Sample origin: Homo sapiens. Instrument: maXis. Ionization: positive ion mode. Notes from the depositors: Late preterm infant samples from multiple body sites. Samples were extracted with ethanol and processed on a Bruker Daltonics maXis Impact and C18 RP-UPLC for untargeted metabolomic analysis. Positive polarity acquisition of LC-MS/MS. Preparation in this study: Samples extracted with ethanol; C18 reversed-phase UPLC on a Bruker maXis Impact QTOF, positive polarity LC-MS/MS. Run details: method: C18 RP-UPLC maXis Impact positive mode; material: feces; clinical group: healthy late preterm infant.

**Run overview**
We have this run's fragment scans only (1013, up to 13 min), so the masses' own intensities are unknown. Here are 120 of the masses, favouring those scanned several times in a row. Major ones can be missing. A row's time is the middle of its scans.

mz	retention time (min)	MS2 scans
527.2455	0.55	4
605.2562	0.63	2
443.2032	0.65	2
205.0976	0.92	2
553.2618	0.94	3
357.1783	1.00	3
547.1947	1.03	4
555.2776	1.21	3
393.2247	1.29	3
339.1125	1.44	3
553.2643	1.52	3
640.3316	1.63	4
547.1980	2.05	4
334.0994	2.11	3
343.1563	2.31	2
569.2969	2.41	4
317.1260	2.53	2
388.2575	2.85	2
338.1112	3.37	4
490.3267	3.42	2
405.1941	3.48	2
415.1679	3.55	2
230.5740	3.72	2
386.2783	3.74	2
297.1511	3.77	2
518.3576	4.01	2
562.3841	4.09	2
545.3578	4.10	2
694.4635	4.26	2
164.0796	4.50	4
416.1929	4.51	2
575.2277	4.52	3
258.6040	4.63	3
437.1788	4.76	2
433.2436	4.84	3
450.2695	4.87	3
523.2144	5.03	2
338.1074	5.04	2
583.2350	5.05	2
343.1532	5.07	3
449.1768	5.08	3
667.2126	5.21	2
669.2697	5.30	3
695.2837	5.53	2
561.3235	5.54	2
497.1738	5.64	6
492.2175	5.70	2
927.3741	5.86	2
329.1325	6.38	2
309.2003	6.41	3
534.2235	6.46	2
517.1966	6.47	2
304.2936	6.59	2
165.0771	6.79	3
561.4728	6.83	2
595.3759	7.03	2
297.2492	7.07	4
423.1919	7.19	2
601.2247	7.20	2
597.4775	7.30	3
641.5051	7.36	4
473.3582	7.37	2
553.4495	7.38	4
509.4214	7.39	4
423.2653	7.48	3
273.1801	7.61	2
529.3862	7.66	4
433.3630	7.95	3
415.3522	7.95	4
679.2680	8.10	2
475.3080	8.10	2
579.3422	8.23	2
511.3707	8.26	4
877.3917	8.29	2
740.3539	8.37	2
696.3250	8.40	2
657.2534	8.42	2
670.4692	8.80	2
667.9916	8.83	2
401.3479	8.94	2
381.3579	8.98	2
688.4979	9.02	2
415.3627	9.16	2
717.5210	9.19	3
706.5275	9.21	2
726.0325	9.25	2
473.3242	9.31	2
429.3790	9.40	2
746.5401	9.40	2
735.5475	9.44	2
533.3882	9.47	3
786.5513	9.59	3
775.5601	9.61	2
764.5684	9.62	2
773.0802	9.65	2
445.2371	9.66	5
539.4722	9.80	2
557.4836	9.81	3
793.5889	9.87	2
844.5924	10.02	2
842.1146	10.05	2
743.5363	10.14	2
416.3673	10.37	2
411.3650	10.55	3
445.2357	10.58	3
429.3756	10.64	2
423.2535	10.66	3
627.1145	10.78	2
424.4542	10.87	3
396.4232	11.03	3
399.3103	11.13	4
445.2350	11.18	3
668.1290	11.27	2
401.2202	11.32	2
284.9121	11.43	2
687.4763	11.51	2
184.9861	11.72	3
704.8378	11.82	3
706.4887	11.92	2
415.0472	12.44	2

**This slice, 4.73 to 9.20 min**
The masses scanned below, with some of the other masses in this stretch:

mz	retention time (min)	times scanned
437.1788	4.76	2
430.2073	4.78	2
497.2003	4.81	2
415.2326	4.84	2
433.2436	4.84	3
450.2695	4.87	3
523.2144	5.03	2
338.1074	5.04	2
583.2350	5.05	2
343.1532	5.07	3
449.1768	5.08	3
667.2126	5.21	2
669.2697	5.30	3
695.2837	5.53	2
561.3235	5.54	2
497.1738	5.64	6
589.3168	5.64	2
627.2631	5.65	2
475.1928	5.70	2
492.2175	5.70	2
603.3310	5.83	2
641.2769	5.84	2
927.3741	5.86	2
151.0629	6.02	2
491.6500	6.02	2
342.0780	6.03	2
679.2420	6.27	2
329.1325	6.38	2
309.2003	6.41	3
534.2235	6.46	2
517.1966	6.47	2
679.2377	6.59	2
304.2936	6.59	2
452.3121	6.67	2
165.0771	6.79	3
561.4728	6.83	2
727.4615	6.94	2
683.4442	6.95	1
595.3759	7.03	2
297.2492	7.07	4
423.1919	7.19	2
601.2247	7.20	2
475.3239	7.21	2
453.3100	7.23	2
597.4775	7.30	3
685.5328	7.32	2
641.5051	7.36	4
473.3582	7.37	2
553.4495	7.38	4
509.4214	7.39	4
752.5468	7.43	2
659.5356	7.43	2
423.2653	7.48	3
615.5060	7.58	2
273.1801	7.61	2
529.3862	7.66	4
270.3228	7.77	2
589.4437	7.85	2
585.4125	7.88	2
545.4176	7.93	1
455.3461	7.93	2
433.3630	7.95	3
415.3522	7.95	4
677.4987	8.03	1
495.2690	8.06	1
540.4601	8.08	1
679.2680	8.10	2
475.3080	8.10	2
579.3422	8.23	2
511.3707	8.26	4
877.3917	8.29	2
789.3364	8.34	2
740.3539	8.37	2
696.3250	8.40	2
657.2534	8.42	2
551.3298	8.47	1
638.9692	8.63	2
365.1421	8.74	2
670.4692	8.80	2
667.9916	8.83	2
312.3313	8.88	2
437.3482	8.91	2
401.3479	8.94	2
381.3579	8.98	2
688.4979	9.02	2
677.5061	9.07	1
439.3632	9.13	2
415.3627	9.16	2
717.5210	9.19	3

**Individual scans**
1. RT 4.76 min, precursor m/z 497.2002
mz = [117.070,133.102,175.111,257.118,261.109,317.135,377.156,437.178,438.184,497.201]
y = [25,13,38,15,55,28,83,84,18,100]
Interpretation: Likely formula C22H34O11 ([M+Na]+, ion C22H34NaO11+). A better scan would help confirm this.
Assigned peaks:
- 117.070 C9H9+
- 133.102 C10H13+
- 261.109 C13H18NaO4+
- 317.135 C16H22NaO5+ (C6H12O6 lost)
- 377.156 C18H26NaO7+ (C4H8O4 lost)
- 437.178 C20H30NaO9+ (C2H4O2 lost)
- 497.201 C22H34NaO11+ precursor

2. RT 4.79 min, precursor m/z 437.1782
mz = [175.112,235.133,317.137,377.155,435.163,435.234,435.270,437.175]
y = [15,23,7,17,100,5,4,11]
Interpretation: Likely formula C20H30O9 ([M+Na]+, ion C20H30NaO9+).

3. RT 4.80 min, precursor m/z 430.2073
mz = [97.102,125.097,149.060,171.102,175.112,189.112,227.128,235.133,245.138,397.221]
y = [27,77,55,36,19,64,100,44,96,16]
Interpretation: Likely formula C20H28O9 ([M+NH4]+, ion C20H32NO9+). Class: Benzene and substituted derivatives. A better scan would help confirm this.
Assigned peaks:
- 97.102 C7H13+
- 125.097 C8H13O+
- 149.060 C9H9O2+
- 171.102 C9H15O3+
- 175.112 C12H15O+
- 189.112 C9H17O4+
- 227.128 C12H19O4+
- 235.133 C14H19O3+ (C6H13NO6 lost)
- 245.138 C12H21O5+ (C8H11NO4 lost)

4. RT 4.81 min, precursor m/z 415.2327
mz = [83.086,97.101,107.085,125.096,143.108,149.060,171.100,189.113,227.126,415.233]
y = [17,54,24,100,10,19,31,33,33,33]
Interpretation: Tentative composition C21H35O8+.
Assigned peaks:
- 83.086 C6H11+
- 97.101 C7H13+
- 107.085 C8H11+
- 125.096 C8H13O+
- 143.108 C8H15O2+
- 149.060 C9H9O2+
- 171.100 C9H15O3+
- 189.113 C9H17O4+
- 415.233 C21H35O8+ precursor

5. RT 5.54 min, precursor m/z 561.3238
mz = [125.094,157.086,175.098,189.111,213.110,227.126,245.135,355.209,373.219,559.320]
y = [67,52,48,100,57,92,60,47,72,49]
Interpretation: Tentative composition C28H49O11+.
Assigned peaks:
- 157.086 C8H13O3+
- 175.098 C8H15O4+
- 189.111 C9H17O4+
- 227.126 C12H19O4+
- 245.135 C19H17+

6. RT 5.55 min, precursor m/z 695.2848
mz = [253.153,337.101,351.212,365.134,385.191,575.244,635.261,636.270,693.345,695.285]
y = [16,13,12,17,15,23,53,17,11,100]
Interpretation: Tentative composition C32H48NaO15+.
Assigned peaks:
- 385.191 C19H29O8+
- 575.244 C28H40NaO11+ (C4H8O4 lost)
- 695.285 C32H48NaO15+ precursor

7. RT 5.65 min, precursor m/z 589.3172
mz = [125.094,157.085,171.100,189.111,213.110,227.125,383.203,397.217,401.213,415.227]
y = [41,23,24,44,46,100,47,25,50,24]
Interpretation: Composition C29H49O12+; not identified further.

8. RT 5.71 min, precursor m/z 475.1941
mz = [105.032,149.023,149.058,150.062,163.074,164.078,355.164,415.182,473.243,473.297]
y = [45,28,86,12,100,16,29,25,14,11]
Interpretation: Tentative composition C25H31O9+. Another ion of the same compound would help confirm this.

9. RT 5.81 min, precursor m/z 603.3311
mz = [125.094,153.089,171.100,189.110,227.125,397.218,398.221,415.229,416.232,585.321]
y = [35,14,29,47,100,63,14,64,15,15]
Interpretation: Tentative composition C30H49O12+. The selected precursor is its M+2 isotope peak.

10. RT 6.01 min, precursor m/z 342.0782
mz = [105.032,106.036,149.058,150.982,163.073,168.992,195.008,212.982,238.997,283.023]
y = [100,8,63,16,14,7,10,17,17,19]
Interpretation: Reads as calcium adduct ion (CaC17H19N2OCl+).

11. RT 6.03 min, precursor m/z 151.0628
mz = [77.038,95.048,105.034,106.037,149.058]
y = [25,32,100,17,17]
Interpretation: Tentative composition C6H7N4O+. A better scan would help confirm this.

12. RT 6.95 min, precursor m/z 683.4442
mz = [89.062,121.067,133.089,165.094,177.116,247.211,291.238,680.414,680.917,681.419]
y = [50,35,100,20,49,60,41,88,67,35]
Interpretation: Tentative composition C35H64NaO11+. A better scan would help confirm this.

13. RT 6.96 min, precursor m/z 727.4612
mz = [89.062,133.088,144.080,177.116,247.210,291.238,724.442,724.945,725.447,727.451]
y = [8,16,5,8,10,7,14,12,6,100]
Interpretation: Tentative composition C37H68NaO12+. Another ion of the same compound would help confirm this.

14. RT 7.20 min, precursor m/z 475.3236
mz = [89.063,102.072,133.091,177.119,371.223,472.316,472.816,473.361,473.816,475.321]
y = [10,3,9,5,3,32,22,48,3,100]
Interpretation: Tentative composition C27H43N2O5+. The call may need more than this one scan.

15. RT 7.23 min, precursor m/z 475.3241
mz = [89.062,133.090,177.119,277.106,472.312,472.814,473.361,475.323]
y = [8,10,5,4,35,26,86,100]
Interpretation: Tentative composition C27H43N2O5+. The call may need more than this one scan.

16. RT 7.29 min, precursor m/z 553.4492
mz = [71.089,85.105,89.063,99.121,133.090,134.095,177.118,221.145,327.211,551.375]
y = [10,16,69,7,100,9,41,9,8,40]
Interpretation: Tentative composition C28H61N2O8+. Another ion of the same compound would help confirm this. Much of the strong signal is not assigned to this ion.

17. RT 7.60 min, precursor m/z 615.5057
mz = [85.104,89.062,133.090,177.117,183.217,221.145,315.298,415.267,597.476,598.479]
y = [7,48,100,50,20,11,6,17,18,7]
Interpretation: Tentative composition C37H68NaO5+. The call may need more than this one scan. Much of the strong signal is not assigned to this ion.

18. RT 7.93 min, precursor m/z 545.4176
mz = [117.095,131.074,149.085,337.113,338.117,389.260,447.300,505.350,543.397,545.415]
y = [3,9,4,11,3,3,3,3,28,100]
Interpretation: Tentative composition C32H58NaO5+. Another ion of the same compound would help confirm this.

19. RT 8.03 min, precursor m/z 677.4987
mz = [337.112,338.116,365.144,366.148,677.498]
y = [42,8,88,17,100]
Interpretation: Tentative composition C38H70NaO8+. Another ion of the same compound would help confirm this. Much of the strong signal is not assigned to this ion.

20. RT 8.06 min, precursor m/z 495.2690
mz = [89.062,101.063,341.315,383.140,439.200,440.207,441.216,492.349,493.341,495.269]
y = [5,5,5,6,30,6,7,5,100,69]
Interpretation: Tentative composition C30H40O4P+. A better scan would help confirm this.

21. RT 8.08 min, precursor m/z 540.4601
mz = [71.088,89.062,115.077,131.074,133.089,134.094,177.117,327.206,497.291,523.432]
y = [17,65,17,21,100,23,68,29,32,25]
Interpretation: Tentative composition C32H62NO5+. A better scan would help confirm this.
Assigned peaks:
- 115.077 C6H11O2+

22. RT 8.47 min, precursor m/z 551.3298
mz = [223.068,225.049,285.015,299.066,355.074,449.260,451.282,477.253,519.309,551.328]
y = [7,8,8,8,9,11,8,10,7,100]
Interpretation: Tentative composition C33H44FN2O4+. A better scan would help confirm this.
Assigned peaks:
- 223.068 C14H8FN2+
- 225.049 C13H6FN2O+
- 477.253 C29H34FN2O3+ (C4H10O lost)
- 519.309 C32H40FN2O3+ (CH4O lost)
- 551.328 C33H44FN2O4+ precursor
Possible structures for C33H43FN2O4 [M+H]+ (probability):
- Cc1nc2c(cc(C3CCC(C)(C)CC3)n2C)c(-c2cc(F)c3c(c2C)CCCO3)c1C(OC(C)(C)C)C(=O)O 0.27
- something else 0.73

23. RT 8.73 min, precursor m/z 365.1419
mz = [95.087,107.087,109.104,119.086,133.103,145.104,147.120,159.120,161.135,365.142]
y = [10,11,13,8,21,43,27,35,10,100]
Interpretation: Tentative composition C22H21O5+.
Assigned peaks:
- 95.087 C7H11+
- 107.087 C8H11+
- 109.104 C8H13+
- 119.086 C9H11+
- 133.103 C10H13+
- 145.104 C11H13+
- 365.142 C22H21O5+ precursor

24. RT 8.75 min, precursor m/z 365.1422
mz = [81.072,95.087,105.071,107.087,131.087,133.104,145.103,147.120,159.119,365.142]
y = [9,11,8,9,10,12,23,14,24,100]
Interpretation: Tentative composition C22H21O5+.
Assigned peaks:
- 95.087 C7H11+
- 105.071 C8H9+
- 107.087 C8H11+
- 131.087 C10H11+
- 133.104 C10H13+
- 145.103 C11H13+
- 159.119 C12H15+
- 365.142 C22H21O5+ precursor

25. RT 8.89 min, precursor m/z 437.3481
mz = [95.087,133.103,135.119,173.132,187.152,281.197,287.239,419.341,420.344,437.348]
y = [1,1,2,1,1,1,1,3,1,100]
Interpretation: Tentative composition C30H45O2+. A better scan would help confirm this.
Assigned peaks:
- 95.087 C7H11+
- 133.103 C10H13+
- 135.119 C10H15+
- 173.132 C13H17+
- 287.239 C20H31O+ (C10H14O lost)
- 437.348 C30H45O2+ precursor

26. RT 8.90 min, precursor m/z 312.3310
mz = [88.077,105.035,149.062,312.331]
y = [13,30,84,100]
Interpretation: Tentative composition C20H42NO+. A better scan would help confirm this. Much of the strong signal is not assigned to this ion.

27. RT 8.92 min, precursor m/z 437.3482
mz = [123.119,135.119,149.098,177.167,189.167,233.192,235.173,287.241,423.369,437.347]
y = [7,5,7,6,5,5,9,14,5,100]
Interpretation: Tentative composition C30H45O2+. A better scan would help confirm this.
Assigned peaks:
- 123.119 C9H15+
- 135.119 C10H15+
- 149.098 C10H13O+
- 177.167 C13H21+
- 233.192 C16H25O+
- 287.241 C20H31O+ (C10H14O lost)
- 437.347 C30H45O2+ precursor

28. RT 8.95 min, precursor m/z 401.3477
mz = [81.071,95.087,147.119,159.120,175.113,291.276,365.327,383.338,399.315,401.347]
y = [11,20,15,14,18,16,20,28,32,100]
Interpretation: Composition C27H45O2+; not identified further. A better scan would help confirm this.

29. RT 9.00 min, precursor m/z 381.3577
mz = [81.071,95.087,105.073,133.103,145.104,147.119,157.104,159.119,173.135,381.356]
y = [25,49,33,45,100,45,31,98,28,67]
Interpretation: Tentative composition C28H45+. A better scan would help confirm this.
Assigned peaks:
- 81.071 C6H9+
- 95.087 C7H11+
- 133.103 C10H13+
- 145.104 C11H13+
- 147.119 C11H15+
- 159.119 C12H15+
- 173.135 C13H17+
- 381.356 C28H45+ precursor

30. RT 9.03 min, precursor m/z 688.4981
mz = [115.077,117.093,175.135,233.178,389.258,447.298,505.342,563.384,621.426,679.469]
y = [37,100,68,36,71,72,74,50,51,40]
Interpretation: Tentative composition C37H70NO10+. Another ion of the same compound would help confirm this.
Assigned peaks:
- 115.077 C6H11O2+
- 117.093 C6H13O2+
- 175.135 C9H19O3+
- 233.178 C12H25O4+
- 389.258 C20H37O7+
- 447.298 C23H43O8+
- 505.342 C26H49O9+ (C11H21NO lost)
- 563.384 C29H55O10+ (C8H15N lost)

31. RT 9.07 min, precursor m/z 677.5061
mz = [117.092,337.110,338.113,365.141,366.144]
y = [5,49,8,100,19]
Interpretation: Tentative composition C37H70N2NaO7+. A better scan would help confirm this.

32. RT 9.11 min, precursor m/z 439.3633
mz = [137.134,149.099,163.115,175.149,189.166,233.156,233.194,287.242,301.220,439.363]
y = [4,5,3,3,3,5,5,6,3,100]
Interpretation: Likely formula C30H46O2 ([M+H]+, ion C30H47O2+). A better scan would help confirm this.
Assigned peaks:
- 137.134 C10H17+
- 175.149 C13H19+
- 189.166 C14H21+
- 233.156 C15H21O2+
- 233.194 C16H25O+
- 301.220 C20H29O2+ (C10H18 lost)
- 439.363 C30H47O2+ precursor
Possible structures for C30H46O2 [M+H]+ (probability):
- CC1(CO)CCC2(C)CCC3(C)C(=CC(=O)C4C5(C)CC=CC(C)(C)C5CCC43C)C2C1 0.05
- CC1CCC2(C)CCC3(C)C(=CC(=O)C4C5(C)CCC(=O)C(C)(C)C5CCC43C)C2C1C 0.05
- Olean-12-ene-3,11-dione, CC1(C)CCC2(C)CCC3(C)C(=CC(=O)C4C5(C)CCC(=O)C(C)(C)C5CCC43C)C2C1 0.05
- something else 0.85

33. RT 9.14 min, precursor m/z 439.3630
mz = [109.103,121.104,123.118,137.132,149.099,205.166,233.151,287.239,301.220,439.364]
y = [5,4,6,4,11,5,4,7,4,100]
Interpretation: Tentative composition C30H47O2+. A better scan would help confirm this.
Assigned peaks:
- 109.103 C8H13+
- 123.118 C9H15+
- 137.132 C10H17+
- 287.239 C20H31O+ (C10H16O lost)
- 301.220 C20H29O2+ (C10H18 lost)
- 439.364 C30H47O2+ precursor

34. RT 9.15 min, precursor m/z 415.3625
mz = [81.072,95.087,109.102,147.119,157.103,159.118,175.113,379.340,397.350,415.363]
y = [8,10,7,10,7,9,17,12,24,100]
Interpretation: Likely formula C28H46O2 ([M+H]+, ion C28H47O2+). Class: Steroids and steroid derivatives. A better scan would help confirm this.
Assigned peaks:
- 81.072 C6H9+
- 95.087 C7H11+
- 109.102 C8H13+
- 147.119 C11H15+
- 157.103 C12H13+
- 159.118 C12H15+
- 175.113 C12H15O+
- 379.340 C28H43+ (2 H2O lost)
- 397.350 C28H45O+ (H2O lost)
- 415.363 C28H47O2+ precursor
Possible structures for C28H46O2 [M+H]+ (probability):
- 7-Ketocampesterol, CC(C)C(C)CCC(C)C1CCC2C3C(=O)C=C4CC(O)CCC4(C)C3CCC12C 0.14
- CCC(CCCC1CCC2C3C(=O)C=C4CC(O)CCC4(C)C3CCC12C)C(C)C 0.08
- CC(CCCC(C)(C)C)C1CCC2C3C(=O)C=C4CC(O)CCC4(C)C3CCC12C 0.06
- something else 0.72

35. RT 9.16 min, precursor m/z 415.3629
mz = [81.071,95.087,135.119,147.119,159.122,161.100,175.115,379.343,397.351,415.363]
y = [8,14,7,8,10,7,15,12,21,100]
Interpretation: Likely formula C28H46O2 ([M+H]+, ion C28H47O2+). A better scan would help confirm this.
Assigned peaks:
- 81.071 C6H9+
- 95.087 C7H11+
- 135.119 C10H15+
- 147.119 C11H15+
- 397.351 C28H45O+ (H2O lost)
- 415.363 C28H47O2+ precursor
Possible structures for C28H46O2 [M+H]+ (probability):
- CC(C)C(C)CCC(C)C1CCC2C3C(C=O)=C4CC(O)CCC4(C)C3CCC12C 0.19
- C=C1C(=CC=C2CCCC3(C)C2CCC3C(C)CCC(C)C(C)C)CC(O)CC1O 0.18
- CCC(CCCC1CCC2C3C(=O)C=C4CC(O)CCC4(C)C3CCC12C)C(C)C 0.05
- CC(CCCC(C)(C)C)C1CCC2C3C(=O)C=C4CC(O)CCC4(C)C3CCC12C 0.04
- 7-Ketocampesterol, CC(C)C(C)CCC(C)C1CCC2C3C(=O)C=C4CC(O)CCC4(C)C3CCC12C 0.03
- something else 0.51

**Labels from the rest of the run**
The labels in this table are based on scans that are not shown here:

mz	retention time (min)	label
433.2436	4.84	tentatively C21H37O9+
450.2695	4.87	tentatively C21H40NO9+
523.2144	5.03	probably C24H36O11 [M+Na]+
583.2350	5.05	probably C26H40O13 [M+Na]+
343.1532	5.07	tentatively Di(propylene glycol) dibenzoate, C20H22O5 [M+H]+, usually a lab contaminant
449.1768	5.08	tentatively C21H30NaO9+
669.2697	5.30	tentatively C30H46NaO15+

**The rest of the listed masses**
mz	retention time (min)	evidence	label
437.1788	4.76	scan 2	probably C20H30O9 [M+Na]+
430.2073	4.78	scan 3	probably C20H28O9 [M+NH4]+
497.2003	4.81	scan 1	probably C22H34O11 [M+Na]+
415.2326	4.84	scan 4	tentatively C21H35O8+
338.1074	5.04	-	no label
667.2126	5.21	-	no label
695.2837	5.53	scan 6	tentatively C32H48NaO15+
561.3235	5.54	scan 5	tentatively C28H49O11+
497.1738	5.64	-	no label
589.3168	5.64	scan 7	probably C29H49O12+
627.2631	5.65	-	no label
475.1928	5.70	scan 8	tentatively C25H31O9+
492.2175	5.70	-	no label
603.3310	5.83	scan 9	perhaps an isotope peak of C30H49O12+
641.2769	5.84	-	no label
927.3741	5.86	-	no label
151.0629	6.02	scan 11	tentatively C6H7N4O+
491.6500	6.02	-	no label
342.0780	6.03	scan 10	probably a calcium adduct ion
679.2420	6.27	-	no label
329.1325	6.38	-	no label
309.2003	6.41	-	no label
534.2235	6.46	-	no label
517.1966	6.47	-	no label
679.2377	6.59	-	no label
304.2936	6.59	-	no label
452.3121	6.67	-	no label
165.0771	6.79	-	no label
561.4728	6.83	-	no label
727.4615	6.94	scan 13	tentatively C37H68NaO12+, in a PEG-type series, so probably a contaminant
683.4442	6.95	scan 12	tentatively C35H64NaO11+
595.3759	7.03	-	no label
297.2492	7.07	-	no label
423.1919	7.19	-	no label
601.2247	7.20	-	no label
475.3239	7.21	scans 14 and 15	tentatively C27H43N2O5+
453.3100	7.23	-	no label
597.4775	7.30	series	likely an ethoxylated polymer, in a series 44.026 Da apart in neutral mass
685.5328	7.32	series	likely an ethoxylated polymer, in a series 44.026 Da apart in neutral mass
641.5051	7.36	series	likely an ethoxylated polymer, in a series 44.026 Da apart in neutral mass
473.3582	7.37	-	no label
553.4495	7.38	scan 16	tentatively C28H61N2O8+ (the spectrum may be mixed)
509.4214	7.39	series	likely an ethoxylated polymer, in a series 44.026 Da apart in neutral mass
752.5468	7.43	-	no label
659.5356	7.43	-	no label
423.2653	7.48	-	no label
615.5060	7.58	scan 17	tentatively C37H68NaO5+ (the spectrum may be mixed)
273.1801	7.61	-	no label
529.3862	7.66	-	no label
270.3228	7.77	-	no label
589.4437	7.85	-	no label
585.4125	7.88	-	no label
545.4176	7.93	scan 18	tentatively C32H58NaO5+
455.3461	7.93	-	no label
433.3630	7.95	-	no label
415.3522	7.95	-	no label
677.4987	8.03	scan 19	tentatively C38H70NaO8+ (the spectrum may be mixed)
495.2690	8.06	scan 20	tentatively C30H40O4P+
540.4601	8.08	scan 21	tentatively C32H62NO5+
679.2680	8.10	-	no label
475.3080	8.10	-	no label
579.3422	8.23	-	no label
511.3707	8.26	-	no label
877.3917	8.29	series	likely an ethoxylated polymer, in a series 44.026 Da apart in neutral mass
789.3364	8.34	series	likely an ethoxylated polymer, in a series 44.026 Da apart in neutral mass
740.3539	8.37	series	likely an ethoxylated polymer, in a series 44.026 Da apart in neutral mass
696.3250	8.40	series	likely an ethoxylated polymer, in a series 44.026 Da apart in neutral mass
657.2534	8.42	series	likely an ethoxylated polymer, in a series 44.026 Da apart in neutral mass
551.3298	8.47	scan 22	tentatively C33H44FN2O4+
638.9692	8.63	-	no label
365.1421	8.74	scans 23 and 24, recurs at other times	tentatively C22H21O5+ (perhaps background, or a peak's tail)
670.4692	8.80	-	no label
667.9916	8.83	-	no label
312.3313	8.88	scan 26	tentatively C20H42NO+ (the spectrum may be mixed)
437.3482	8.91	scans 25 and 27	tentatively C30H45O2+
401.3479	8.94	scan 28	probably C27H45O2+
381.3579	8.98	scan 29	tentatively C28H45+
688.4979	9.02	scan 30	tentatively C37H70NO10+
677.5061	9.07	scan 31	tentatively C37H70N2NaO7+
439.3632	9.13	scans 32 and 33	probably C30H46O2 [M+H]+
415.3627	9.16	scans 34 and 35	probably C28H46O2 [M+H]+
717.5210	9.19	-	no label